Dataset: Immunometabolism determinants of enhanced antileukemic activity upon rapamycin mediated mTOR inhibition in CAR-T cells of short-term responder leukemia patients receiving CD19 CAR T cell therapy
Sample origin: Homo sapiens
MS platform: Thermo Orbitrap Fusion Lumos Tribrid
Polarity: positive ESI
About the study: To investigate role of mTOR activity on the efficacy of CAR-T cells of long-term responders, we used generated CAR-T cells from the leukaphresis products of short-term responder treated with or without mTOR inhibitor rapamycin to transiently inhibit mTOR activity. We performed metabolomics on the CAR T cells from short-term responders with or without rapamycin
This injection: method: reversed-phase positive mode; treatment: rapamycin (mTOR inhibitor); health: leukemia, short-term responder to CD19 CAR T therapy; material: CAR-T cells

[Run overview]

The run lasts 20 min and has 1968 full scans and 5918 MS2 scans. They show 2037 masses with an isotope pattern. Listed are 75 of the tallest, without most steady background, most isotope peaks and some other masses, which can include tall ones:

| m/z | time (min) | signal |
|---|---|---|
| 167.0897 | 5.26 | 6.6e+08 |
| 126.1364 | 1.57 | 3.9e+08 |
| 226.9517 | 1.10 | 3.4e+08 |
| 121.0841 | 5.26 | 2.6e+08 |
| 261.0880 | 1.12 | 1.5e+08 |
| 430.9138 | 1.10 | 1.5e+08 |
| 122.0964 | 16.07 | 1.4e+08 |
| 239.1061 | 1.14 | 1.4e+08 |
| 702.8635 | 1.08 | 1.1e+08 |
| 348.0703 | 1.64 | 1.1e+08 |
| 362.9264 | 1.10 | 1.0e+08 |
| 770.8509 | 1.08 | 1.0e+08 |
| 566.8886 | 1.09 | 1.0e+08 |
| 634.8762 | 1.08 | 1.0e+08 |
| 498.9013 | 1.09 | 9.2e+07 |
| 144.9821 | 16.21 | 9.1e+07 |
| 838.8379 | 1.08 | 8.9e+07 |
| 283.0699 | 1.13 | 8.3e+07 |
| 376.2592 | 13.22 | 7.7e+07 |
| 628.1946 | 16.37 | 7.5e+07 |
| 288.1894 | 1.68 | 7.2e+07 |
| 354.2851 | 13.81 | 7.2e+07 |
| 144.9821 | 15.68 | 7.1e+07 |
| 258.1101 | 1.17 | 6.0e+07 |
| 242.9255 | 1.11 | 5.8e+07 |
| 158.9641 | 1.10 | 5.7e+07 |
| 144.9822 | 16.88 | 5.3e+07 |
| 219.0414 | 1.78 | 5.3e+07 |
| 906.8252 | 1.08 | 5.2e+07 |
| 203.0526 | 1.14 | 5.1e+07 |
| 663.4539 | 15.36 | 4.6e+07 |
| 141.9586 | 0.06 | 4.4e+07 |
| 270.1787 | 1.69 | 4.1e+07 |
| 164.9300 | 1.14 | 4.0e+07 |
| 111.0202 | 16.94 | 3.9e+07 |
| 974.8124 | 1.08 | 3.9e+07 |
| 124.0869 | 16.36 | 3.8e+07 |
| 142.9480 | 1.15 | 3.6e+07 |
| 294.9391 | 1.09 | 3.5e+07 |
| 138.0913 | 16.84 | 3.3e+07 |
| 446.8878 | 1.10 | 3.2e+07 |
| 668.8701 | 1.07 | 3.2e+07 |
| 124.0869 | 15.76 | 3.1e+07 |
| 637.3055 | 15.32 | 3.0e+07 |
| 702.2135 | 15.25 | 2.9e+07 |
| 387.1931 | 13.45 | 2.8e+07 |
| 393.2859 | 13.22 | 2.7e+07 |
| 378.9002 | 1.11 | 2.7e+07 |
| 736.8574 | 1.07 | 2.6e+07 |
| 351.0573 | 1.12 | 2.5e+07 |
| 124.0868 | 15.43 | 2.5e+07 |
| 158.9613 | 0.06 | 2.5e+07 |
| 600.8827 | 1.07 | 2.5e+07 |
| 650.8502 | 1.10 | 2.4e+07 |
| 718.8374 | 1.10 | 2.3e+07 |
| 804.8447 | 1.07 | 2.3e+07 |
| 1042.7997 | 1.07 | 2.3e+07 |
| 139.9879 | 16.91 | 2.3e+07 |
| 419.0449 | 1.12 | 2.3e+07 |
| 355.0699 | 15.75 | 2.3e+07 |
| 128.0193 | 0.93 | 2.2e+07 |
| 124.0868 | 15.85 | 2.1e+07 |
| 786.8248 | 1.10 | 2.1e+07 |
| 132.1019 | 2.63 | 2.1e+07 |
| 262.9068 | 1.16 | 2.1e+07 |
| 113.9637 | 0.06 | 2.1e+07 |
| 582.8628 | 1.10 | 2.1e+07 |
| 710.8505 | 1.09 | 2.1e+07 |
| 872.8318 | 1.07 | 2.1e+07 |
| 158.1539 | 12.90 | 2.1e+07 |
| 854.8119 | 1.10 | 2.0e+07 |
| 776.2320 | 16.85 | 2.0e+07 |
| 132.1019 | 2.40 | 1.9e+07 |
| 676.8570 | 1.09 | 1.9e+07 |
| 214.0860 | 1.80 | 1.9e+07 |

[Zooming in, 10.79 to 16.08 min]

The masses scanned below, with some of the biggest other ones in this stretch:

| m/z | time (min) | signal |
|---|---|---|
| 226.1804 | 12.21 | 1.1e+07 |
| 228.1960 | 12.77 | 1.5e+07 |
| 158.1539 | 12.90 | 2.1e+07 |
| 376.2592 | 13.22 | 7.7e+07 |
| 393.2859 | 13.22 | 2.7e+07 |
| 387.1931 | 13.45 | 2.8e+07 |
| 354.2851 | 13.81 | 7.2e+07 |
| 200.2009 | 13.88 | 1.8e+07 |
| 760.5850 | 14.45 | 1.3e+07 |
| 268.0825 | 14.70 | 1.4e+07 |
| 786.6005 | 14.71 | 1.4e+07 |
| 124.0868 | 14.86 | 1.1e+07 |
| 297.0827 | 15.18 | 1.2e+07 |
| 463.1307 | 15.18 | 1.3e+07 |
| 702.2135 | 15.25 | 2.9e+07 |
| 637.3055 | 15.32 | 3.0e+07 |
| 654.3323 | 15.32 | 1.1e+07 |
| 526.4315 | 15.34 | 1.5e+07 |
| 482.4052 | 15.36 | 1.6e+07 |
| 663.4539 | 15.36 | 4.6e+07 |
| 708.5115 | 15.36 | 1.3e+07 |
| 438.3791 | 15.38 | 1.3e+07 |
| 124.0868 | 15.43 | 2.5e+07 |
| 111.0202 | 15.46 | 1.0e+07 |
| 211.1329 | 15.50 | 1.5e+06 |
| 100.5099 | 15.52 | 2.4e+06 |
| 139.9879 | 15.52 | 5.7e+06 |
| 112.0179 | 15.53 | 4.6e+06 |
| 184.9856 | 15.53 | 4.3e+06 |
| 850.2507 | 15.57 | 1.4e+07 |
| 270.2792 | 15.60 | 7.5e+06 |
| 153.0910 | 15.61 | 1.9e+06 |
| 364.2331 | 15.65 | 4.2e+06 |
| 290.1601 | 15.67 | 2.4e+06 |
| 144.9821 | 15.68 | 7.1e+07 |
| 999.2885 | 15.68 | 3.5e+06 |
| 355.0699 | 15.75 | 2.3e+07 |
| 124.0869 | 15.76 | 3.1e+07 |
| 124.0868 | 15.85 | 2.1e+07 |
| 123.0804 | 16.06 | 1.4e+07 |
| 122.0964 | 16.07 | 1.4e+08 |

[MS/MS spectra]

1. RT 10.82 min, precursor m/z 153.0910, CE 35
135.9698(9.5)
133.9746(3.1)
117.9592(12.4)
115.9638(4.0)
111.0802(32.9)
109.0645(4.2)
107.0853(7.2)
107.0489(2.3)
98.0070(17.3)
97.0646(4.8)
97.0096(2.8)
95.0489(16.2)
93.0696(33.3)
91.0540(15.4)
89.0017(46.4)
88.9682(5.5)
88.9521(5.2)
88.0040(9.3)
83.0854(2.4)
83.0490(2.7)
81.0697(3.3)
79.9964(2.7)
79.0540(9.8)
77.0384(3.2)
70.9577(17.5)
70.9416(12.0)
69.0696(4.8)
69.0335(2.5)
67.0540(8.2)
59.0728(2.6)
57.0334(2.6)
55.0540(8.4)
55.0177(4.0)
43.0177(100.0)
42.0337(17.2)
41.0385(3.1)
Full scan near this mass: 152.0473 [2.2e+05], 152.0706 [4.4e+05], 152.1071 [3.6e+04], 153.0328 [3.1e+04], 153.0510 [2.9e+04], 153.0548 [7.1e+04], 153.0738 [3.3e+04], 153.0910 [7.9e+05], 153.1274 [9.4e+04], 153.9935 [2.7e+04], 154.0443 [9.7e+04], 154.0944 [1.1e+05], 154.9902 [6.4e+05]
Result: Ion formula C9H13O2+; adduct and structure open.
Annotated peaks: 43.0177 C2H3O+; 55.0177 C3H3O+ loss of C6H10O; 55.0540 C4H7+ loss of C5H6O2; 67.0540 C5H7+ loss of C4H6O2; 69.0696 C5H9+ loss of C4H4O2; 79.0540 C6H7+ loss of C3H6O2; 91.0540 C7H7+ loss of C2H6O2; 93.0696 C7H9+ loss of C2H4O2; 95.0489 C6H7O+ loss of C3H6O; 97.0646 C6H9O+ loss of C3H4O; 107.0853 C8H11+ loss of CH2O2; 109.0645 C7H9O+ loss of C2H4O; 111.0802 C7H11O+ loss of C2H2O

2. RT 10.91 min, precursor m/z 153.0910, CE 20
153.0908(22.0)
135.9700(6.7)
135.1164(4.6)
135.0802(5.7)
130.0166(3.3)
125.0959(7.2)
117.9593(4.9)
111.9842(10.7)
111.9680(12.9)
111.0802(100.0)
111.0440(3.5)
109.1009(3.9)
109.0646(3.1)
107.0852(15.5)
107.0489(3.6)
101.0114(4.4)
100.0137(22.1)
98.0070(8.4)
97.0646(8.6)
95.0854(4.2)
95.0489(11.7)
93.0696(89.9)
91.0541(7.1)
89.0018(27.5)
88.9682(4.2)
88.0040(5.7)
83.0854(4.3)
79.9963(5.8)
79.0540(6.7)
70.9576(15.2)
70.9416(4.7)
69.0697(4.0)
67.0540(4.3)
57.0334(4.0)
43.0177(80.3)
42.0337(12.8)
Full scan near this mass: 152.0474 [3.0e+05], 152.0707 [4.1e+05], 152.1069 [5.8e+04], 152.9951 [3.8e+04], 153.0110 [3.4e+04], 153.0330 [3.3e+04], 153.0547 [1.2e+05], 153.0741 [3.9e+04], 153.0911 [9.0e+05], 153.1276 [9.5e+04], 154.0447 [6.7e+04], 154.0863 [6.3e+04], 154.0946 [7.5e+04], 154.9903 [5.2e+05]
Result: Ion formula C9H13O2+; adduct and structure open.
Annotated peaks: 43.0177 C2H3O+; 67.0540 C5H7+ loss of C4H6O2; 69.0697 C5H9+ loss of C4H4O2; 79.0540 C6H7+ loss of C3H6O2; 83.0854 C6H11+ loss of C3H2O2; 91.0541 C7H7+ loss of C2H6O2; 93.0696 C7H9+ loss of C2H4O2; 95.0489 C6H7O+ loss of C3H6O; 95.0854 C7H11+ loss of C2H2O2; 97.0646 C6H9O+ loss of C3H4O; 107.0852 C8H11+ loss of CH2O2; 111.0802 C7H11O+ loss of C2H2O; 125.0959 C8H13O+ loss of CO; 135.0802 C9H11O+ loss of H2O; 153.0908 C9H13O2+ (precursor)

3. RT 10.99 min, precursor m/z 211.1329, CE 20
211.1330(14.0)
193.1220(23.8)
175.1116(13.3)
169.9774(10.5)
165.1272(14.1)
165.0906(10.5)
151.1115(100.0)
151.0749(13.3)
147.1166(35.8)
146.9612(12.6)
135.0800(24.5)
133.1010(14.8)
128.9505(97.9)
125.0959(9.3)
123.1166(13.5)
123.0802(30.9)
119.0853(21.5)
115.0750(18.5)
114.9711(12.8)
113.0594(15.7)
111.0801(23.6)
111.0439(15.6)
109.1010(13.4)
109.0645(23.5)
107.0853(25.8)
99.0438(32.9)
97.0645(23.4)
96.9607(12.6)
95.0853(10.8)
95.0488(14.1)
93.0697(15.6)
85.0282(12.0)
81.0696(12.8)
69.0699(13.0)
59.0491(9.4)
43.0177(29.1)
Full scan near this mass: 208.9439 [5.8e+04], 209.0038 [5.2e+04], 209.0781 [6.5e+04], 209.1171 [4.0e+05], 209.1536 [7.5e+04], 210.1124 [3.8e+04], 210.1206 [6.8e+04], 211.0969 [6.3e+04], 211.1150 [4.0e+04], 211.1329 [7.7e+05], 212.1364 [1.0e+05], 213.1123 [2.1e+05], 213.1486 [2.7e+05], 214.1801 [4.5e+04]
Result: Ion formula C12H19O3+; adduct and structure open.
Annotated peaks: 43.0177 C2H3O+; 59.0491 C3H7O+; 69.0699 C5H9+; 81.0696 C6H9+; 85.0282 C4H5O2+; 93.0697 C7H9+; 95.0488 C6H7O+; 95.0853 C7H11+; 97.0645 C6H9O+; 99.0438 C5H7O2+; 107.0853 C8H11+; 109.0645 C7H9O+; 109.1010 C8H13+; 111.0439 C6H7O2+; 111.0801 C7H11O+; 113.0594 C6H9O2+ loss of C6H10O; 115.0750 C6H11O2+ loss of C6H8O; 119.0853 C9H11+ loss of C3H8O3; 123.0802 C8H11O+ loss of C4H8O2; 123.1166 C9H15+ loss of C3H4O3; 125.0959 C8H13O+ loss of C4H6O2; 133.1010 C10H13+ loss of C2H6O3; 135.0800 C9H11O+ loss of C3H8O2; 147.1166 C11H15+ loss of CH2O2 + H2O; 151.0749 C9H11O2+ loss of C3H8O; 151.1115 C10H15O+ loss of C2H4O2; 165.0906 C10H13O2+ loss of C2H6O; 165.1272 C11H17O+ loss of CH2O2; 175.1116 C12H15O+ loss of 2 H2O; 193.1220 C12H17O2+ loss of H2O; 211.1330 C12H19O3+ (precursor)

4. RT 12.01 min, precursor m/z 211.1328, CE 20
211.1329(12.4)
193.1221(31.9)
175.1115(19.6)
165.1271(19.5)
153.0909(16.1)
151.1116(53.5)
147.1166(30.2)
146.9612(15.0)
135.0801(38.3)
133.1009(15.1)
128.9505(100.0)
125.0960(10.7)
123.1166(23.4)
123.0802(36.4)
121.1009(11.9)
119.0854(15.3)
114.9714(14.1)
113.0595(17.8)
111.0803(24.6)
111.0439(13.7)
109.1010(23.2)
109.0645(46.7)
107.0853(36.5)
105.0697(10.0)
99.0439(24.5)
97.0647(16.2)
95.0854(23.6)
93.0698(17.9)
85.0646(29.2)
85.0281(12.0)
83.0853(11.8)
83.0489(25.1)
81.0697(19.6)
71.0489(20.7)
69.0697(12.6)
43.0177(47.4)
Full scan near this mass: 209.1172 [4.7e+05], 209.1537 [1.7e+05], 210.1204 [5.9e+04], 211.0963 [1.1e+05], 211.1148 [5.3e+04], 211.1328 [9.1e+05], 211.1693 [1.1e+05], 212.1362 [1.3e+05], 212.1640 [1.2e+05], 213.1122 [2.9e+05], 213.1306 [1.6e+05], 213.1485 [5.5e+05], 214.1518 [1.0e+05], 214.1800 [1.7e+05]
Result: Ion formula C12H19O3+; adduct and structure open.
Annotated peaks: 43.0177 C2H3O+; 69.0697 C5H9+; 71.0489 C4H7O+; 81.0697 C6H9+; 83.0489 C5H7O+; 83.0853 C6H11+; 85.0281 C4H5O2+; 85.0646 C5H9O+; 93.0698 C7H9+; 95.0854 C7H11+; 97.0647 C6H9O+; 99.0439 C5H7O2+; 105.0697 C8H9+; 107.0853 C8H11+; 109.0645 C7H9O+; 109.1010 C8H13+; 111.0439 C6H7O2+; 111.0803 C7H11O+; 113.0595 C6H9O2+ loss of C6H10O; 119.0854 C9H11+ loss of C3H8O3; 121.1009 C9H13+ loss of C3H6O3; 123.0802 C8H11O+ loss of C4H8O2; 123.1166 C9H15+ loss of C3H4O3; 125.0960 C8H13O+ loss of C4H6O2; 133.1009 C10H13+ loss of C2H6O3; 135.0801 C9H11O+ loss of C3H8O2; 147.1166 C11H15+ loss of CH2O2 + H2O; 151.1116 C10H15O+ loss of C2H4O2; 153.0909 C9H13O2+ loss of C3H6O; 165.1271 C11H17O+ loss of CH2O2; 175.1115 C12H15O+ loss of 2 H2O; 193.1221 C12H17O2+ loss of H2O; 211.1329 C12H19O3+ (precursor)

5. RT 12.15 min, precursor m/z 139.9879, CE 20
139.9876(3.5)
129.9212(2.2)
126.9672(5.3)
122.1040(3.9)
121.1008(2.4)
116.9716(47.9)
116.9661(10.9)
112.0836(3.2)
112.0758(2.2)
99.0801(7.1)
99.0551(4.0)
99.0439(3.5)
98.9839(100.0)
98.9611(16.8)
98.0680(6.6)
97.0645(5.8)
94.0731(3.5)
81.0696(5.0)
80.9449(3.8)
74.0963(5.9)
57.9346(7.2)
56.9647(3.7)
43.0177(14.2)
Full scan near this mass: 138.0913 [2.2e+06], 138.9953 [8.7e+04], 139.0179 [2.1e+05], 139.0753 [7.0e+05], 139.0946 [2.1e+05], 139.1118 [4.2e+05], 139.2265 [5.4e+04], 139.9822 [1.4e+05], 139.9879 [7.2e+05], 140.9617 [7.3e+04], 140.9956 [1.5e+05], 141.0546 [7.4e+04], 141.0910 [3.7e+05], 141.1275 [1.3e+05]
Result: Likely inorganic or metal-containing ion.

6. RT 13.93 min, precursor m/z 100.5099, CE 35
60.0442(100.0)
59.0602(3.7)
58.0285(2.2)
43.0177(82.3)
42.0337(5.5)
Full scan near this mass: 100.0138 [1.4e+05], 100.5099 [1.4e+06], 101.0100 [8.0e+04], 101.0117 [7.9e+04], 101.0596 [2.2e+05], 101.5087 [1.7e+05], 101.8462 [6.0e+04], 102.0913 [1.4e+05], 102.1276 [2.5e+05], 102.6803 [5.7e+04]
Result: Unknown.

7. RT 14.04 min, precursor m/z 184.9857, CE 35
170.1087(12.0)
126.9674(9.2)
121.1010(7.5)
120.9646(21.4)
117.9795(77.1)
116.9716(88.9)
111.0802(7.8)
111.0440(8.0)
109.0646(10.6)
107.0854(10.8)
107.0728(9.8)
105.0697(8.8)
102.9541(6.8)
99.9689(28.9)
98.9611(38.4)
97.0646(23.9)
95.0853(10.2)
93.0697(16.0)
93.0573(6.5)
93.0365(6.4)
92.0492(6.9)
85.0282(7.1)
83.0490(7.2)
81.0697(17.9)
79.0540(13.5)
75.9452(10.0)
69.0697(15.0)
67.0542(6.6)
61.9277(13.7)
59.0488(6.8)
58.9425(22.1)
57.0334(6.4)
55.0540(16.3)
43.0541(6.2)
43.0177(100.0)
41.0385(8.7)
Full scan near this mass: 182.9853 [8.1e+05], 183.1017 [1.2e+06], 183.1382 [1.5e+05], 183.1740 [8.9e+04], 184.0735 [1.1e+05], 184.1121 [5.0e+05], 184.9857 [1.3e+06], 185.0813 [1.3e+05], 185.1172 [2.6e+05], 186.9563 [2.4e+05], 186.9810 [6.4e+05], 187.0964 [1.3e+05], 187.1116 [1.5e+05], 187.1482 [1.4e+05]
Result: Likely inorganic or metal-containing ion. A better scan would help confirm this.

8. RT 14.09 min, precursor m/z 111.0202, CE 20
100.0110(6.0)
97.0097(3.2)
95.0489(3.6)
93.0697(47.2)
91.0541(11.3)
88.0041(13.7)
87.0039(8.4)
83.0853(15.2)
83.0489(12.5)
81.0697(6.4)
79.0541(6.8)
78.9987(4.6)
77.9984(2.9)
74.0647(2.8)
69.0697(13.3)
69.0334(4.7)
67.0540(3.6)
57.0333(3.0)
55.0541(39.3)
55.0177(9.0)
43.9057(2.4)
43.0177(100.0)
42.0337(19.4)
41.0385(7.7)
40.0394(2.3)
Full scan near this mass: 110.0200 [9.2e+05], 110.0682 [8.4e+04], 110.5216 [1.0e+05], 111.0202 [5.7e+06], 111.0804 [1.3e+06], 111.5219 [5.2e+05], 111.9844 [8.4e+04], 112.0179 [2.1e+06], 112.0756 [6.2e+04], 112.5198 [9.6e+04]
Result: Small ions: 55.0177 C3H3O+, 43.0177 C2H3O+.

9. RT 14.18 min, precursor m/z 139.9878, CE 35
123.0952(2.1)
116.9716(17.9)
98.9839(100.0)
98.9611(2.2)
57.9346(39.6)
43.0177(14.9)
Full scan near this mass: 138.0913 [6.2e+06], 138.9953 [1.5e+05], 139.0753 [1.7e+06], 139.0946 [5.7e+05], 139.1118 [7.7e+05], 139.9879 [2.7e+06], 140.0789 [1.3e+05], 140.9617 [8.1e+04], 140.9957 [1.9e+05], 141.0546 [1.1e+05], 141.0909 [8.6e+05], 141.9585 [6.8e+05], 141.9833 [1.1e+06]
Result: Likely inorganic or metal-containing ion. A better scan would help confirm this.

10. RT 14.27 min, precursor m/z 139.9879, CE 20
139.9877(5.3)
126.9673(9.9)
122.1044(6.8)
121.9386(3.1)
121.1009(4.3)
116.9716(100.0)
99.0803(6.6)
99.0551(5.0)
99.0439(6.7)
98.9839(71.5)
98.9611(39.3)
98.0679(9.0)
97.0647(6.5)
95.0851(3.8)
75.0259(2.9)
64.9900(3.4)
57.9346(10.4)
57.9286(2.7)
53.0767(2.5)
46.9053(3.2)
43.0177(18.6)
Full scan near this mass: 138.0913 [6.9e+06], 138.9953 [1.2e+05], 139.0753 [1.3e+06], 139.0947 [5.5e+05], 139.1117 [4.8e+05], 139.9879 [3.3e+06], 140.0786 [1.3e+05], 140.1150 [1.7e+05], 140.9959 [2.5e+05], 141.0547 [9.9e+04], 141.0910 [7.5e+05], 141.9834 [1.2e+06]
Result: Likely inorganic or metal-containing ion.

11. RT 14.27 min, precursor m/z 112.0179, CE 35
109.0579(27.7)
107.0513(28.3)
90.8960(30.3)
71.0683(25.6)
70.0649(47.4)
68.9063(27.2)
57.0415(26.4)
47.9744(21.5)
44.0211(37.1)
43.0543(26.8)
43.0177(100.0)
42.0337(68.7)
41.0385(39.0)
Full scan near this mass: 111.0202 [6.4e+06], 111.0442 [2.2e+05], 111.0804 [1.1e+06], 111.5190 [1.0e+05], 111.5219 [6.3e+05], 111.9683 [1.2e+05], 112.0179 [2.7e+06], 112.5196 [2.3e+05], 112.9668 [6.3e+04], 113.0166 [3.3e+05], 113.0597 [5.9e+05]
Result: Unassigned.

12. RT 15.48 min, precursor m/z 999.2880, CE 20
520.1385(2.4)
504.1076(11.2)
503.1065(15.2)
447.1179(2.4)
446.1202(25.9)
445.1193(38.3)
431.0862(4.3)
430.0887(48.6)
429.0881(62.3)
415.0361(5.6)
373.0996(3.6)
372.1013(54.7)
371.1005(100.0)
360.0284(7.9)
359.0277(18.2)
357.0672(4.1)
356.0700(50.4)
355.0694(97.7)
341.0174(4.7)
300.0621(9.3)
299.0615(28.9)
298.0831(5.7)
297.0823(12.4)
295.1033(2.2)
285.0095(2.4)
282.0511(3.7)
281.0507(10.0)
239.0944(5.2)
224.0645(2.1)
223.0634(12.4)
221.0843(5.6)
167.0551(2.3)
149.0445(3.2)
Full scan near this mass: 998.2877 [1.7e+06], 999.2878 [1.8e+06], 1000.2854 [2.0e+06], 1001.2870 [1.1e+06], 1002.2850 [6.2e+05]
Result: Likely siloxane background ion. A better scan would help confirm this.

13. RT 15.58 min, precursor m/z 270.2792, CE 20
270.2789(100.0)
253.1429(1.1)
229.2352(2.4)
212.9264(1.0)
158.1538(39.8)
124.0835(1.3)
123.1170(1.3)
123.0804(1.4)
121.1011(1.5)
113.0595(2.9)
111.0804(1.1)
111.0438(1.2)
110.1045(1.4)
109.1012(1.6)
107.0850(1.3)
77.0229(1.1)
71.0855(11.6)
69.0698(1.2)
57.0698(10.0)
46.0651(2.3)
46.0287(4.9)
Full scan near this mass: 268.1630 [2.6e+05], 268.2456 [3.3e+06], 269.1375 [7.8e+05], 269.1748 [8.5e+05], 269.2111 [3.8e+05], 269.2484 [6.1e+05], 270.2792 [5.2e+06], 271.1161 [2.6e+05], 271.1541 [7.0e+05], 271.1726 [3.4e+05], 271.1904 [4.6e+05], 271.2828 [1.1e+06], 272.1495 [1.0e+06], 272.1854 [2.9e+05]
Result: Likely formula C17H35NO ([M+H]+, ion C17H36NO+).
Annotated peaks: 46.0287 CH4NO+; 46.0651 C2H8N+; 57.0698 C4H9+; 71.0855 C5H11+; 109.1012 C8H13+; 158.1538 C9H20NO+; 270.2789 C17H36NO+ (precursor)
Structure candidates for C17H35NO [M+H]+, most likely first: N,N-bis(2-ethylhexyl)formamide, CCCCC(CC)CN(C=O)CC(CC)CCCC 0.28; N,N-dioctylformamide, CCCCCCCCN(C=O)CCCCCCCC 0.06; N-octylnonanamide, CCCCCCCCNC(=O)CCCCCCCC 0.04; not listed 0.62

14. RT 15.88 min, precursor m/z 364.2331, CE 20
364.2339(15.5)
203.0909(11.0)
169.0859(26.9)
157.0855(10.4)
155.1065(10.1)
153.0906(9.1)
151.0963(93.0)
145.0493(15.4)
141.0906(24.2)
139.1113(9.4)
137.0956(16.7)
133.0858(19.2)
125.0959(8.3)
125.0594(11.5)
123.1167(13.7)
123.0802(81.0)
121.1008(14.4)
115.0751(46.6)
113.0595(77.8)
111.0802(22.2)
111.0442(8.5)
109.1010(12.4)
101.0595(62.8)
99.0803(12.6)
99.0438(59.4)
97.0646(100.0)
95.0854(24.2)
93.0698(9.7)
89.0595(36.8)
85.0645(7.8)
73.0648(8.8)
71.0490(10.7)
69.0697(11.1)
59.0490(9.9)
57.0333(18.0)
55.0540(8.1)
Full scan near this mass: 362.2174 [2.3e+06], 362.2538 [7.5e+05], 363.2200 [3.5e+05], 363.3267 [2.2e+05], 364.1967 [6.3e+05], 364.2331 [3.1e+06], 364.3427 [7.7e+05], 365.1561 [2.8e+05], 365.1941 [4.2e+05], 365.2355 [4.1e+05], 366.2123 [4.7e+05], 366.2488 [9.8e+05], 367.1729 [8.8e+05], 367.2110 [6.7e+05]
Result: Best ion formula, uncertain: C17H34NO7+.
Annotated peaks: 55.0540 C4H7+; 57.0333 C3H5O+; 59.0490 C3H7O+; 69.0697 C5H9+; 71.0490 C4H7O+; 73.0648 C4H9O+; 85.0645 C5H9O+; 89.0595 C4H9O2+; 93.0698 C7H9+; 95.0854 C7H11+; 97.0646 C6H9O+; 99.0438 C5H7O2+; 99.0803 C6H11O+; 101.0595 C5H9O2+; 109.1010 C8H13+; 111.0442 C6H7O2+; 111.0802 C7H11O+; 113.0595 C6H9O2+; 115.0751 C6H11O2+; 121.1008 C9H13+; 123.0802 C8H11O+; 123.1167 C9H15+; 125.0594 C7H9O2+; 125.0959 C8H13O+; 133.0858 C6H13O3+; 137.0956 C9H13O+; 139.1113 C9H15O+; 141.0906 C8H13O2+; 145.0493 C6H9O4+; 151.0963 C6H15O4+; 153.0906 C9H13O2+; 155.1065 C9H15O2+; 157.0855 C8H13O3+; 169.0859 C9H13O3+; 203.0909 C9H15O5+; 364.2339 C17H34NO7+ (precursor)

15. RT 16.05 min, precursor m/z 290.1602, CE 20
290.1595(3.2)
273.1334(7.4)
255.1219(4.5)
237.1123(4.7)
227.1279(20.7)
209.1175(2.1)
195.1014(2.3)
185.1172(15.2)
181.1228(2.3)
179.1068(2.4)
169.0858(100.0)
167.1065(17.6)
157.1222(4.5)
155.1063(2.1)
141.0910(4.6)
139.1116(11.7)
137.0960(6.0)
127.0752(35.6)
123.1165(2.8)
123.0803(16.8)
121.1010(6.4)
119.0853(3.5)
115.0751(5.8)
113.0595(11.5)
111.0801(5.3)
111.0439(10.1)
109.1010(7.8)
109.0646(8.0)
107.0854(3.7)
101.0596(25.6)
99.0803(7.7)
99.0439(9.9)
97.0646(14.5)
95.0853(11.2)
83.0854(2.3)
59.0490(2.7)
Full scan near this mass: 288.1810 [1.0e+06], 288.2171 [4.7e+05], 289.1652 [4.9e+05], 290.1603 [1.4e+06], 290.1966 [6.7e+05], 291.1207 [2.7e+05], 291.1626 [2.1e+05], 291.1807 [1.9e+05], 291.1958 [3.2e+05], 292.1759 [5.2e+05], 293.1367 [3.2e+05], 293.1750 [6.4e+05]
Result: Likely formula C13H20O6 ([M+NH4]+, ion C13H24NO6+).
Annotated peaks: 95.0853 C7H11+; 97.0646 C6H9O+; 99.0439 C5H7O2+; 99.0803 C6H11O+; 101.0596 C5H9O2+; 109.0646 C7H9O+; 109.1010 C8H13+; 111.0439 C6H7O2+; 111.0801 C7H11O+; 113.0595 C6H9O2+; 115.0751 C6H11O2+; 121.1010 C9H13+; 123.0803 C8H11O+; 127.0752 C7H11O2+; 137.0960 C9H13O+; 139.1116 C9H15O+; 141.0910 C8H13O2+; 157.1222 C9H17O2+; 167.1065 C10H15O2+; 169.0858 C9H13O3+; 185.1172 C10H17O3+; 227.1279 C12H19O4+ loss of CH5NO2; 237.1123 C13H17O4+ loss of 2 H2O + NH3; 255.1219 C13H19O5+ loss of H2O + NH3; 273.1334 C13H21O6+ loss of NH3; 290.1595 C13H24NO6+ (precursor)
Structure candidates for C13H20O6 [M+NH4]+, most likely first: 6,8-dioxotridecanedioic acid, O=C(O)CCCCC(=O)CC(=O)CCCCC(=O)O 0.05; CCC1CC(=O)OC(C)CC(=O)OC(C)CC(=O)O1 0.03; CC(C)(CC(=O)CC(=O)CC(C)(C)C(=O)O)C(=O)O (in silico) 0.03; not listed 0.89

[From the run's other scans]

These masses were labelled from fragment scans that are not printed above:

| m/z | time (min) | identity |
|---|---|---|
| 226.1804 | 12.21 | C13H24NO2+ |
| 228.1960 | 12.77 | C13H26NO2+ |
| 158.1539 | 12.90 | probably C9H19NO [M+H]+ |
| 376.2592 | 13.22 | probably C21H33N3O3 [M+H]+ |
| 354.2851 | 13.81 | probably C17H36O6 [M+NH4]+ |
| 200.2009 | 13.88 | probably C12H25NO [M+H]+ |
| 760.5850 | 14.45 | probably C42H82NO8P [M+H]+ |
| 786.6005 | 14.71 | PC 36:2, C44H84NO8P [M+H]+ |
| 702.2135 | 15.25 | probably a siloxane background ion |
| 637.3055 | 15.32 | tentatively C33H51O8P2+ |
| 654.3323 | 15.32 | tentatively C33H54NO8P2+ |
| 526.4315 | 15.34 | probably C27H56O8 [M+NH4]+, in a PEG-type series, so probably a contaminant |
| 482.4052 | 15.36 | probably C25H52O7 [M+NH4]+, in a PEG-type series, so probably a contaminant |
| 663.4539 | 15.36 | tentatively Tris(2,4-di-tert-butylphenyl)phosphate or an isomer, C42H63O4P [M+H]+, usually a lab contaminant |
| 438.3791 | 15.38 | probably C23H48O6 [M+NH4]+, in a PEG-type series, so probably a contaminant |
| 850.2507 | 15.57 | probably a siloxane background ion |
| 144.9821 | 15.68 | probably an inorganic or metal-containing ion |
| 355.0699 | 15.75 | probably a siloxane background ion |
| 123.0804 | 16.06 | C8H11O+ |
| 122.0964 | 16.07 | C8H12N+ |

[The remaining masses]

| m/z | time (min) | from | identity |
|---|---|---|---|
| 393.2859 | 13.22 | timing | probably [M+NH4]+ of the molecule that gives 376.2592 (C21H33N3O3) |
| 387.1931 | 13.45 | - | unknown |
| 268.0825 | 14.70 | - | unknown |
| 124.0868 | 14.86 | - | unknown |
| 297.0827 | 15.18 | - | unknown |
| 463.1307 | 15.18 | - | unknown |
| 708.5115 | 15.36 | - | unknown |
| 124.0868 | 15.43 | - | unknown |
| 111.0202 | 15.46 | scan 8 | unknown |
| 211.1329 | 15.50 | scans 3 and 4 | C12H19O3+ |
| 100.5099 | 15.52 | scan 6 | unknown |
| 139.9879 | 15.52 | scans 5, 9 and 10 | probably an inorganic or metal-containing ion |
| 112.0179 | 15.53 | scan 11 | unknown |
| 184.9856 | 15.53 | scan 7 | probably an inorganic or metal-containing ion |
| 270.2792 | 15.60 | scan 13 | probably C17H35NO [M+H]+ |
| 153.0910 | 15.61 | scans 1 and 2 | C9H13O2+ |
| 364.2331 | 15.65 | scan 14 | tentatively C17H34NO7+ |
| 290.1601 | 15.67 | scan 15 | probably C13H20O6 [M+NH4]+ |
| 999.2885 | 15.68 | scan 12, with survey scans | probably an isotope peak of 998.2877 |
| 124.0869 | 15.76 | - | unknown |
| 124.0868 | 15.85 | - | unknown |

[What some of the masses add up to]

- At 13.22 min, 2 masses probably come from one molecule, C21H33N3O3: 376.2592 [M+H]+ and 393.2859 [M+NH4]+.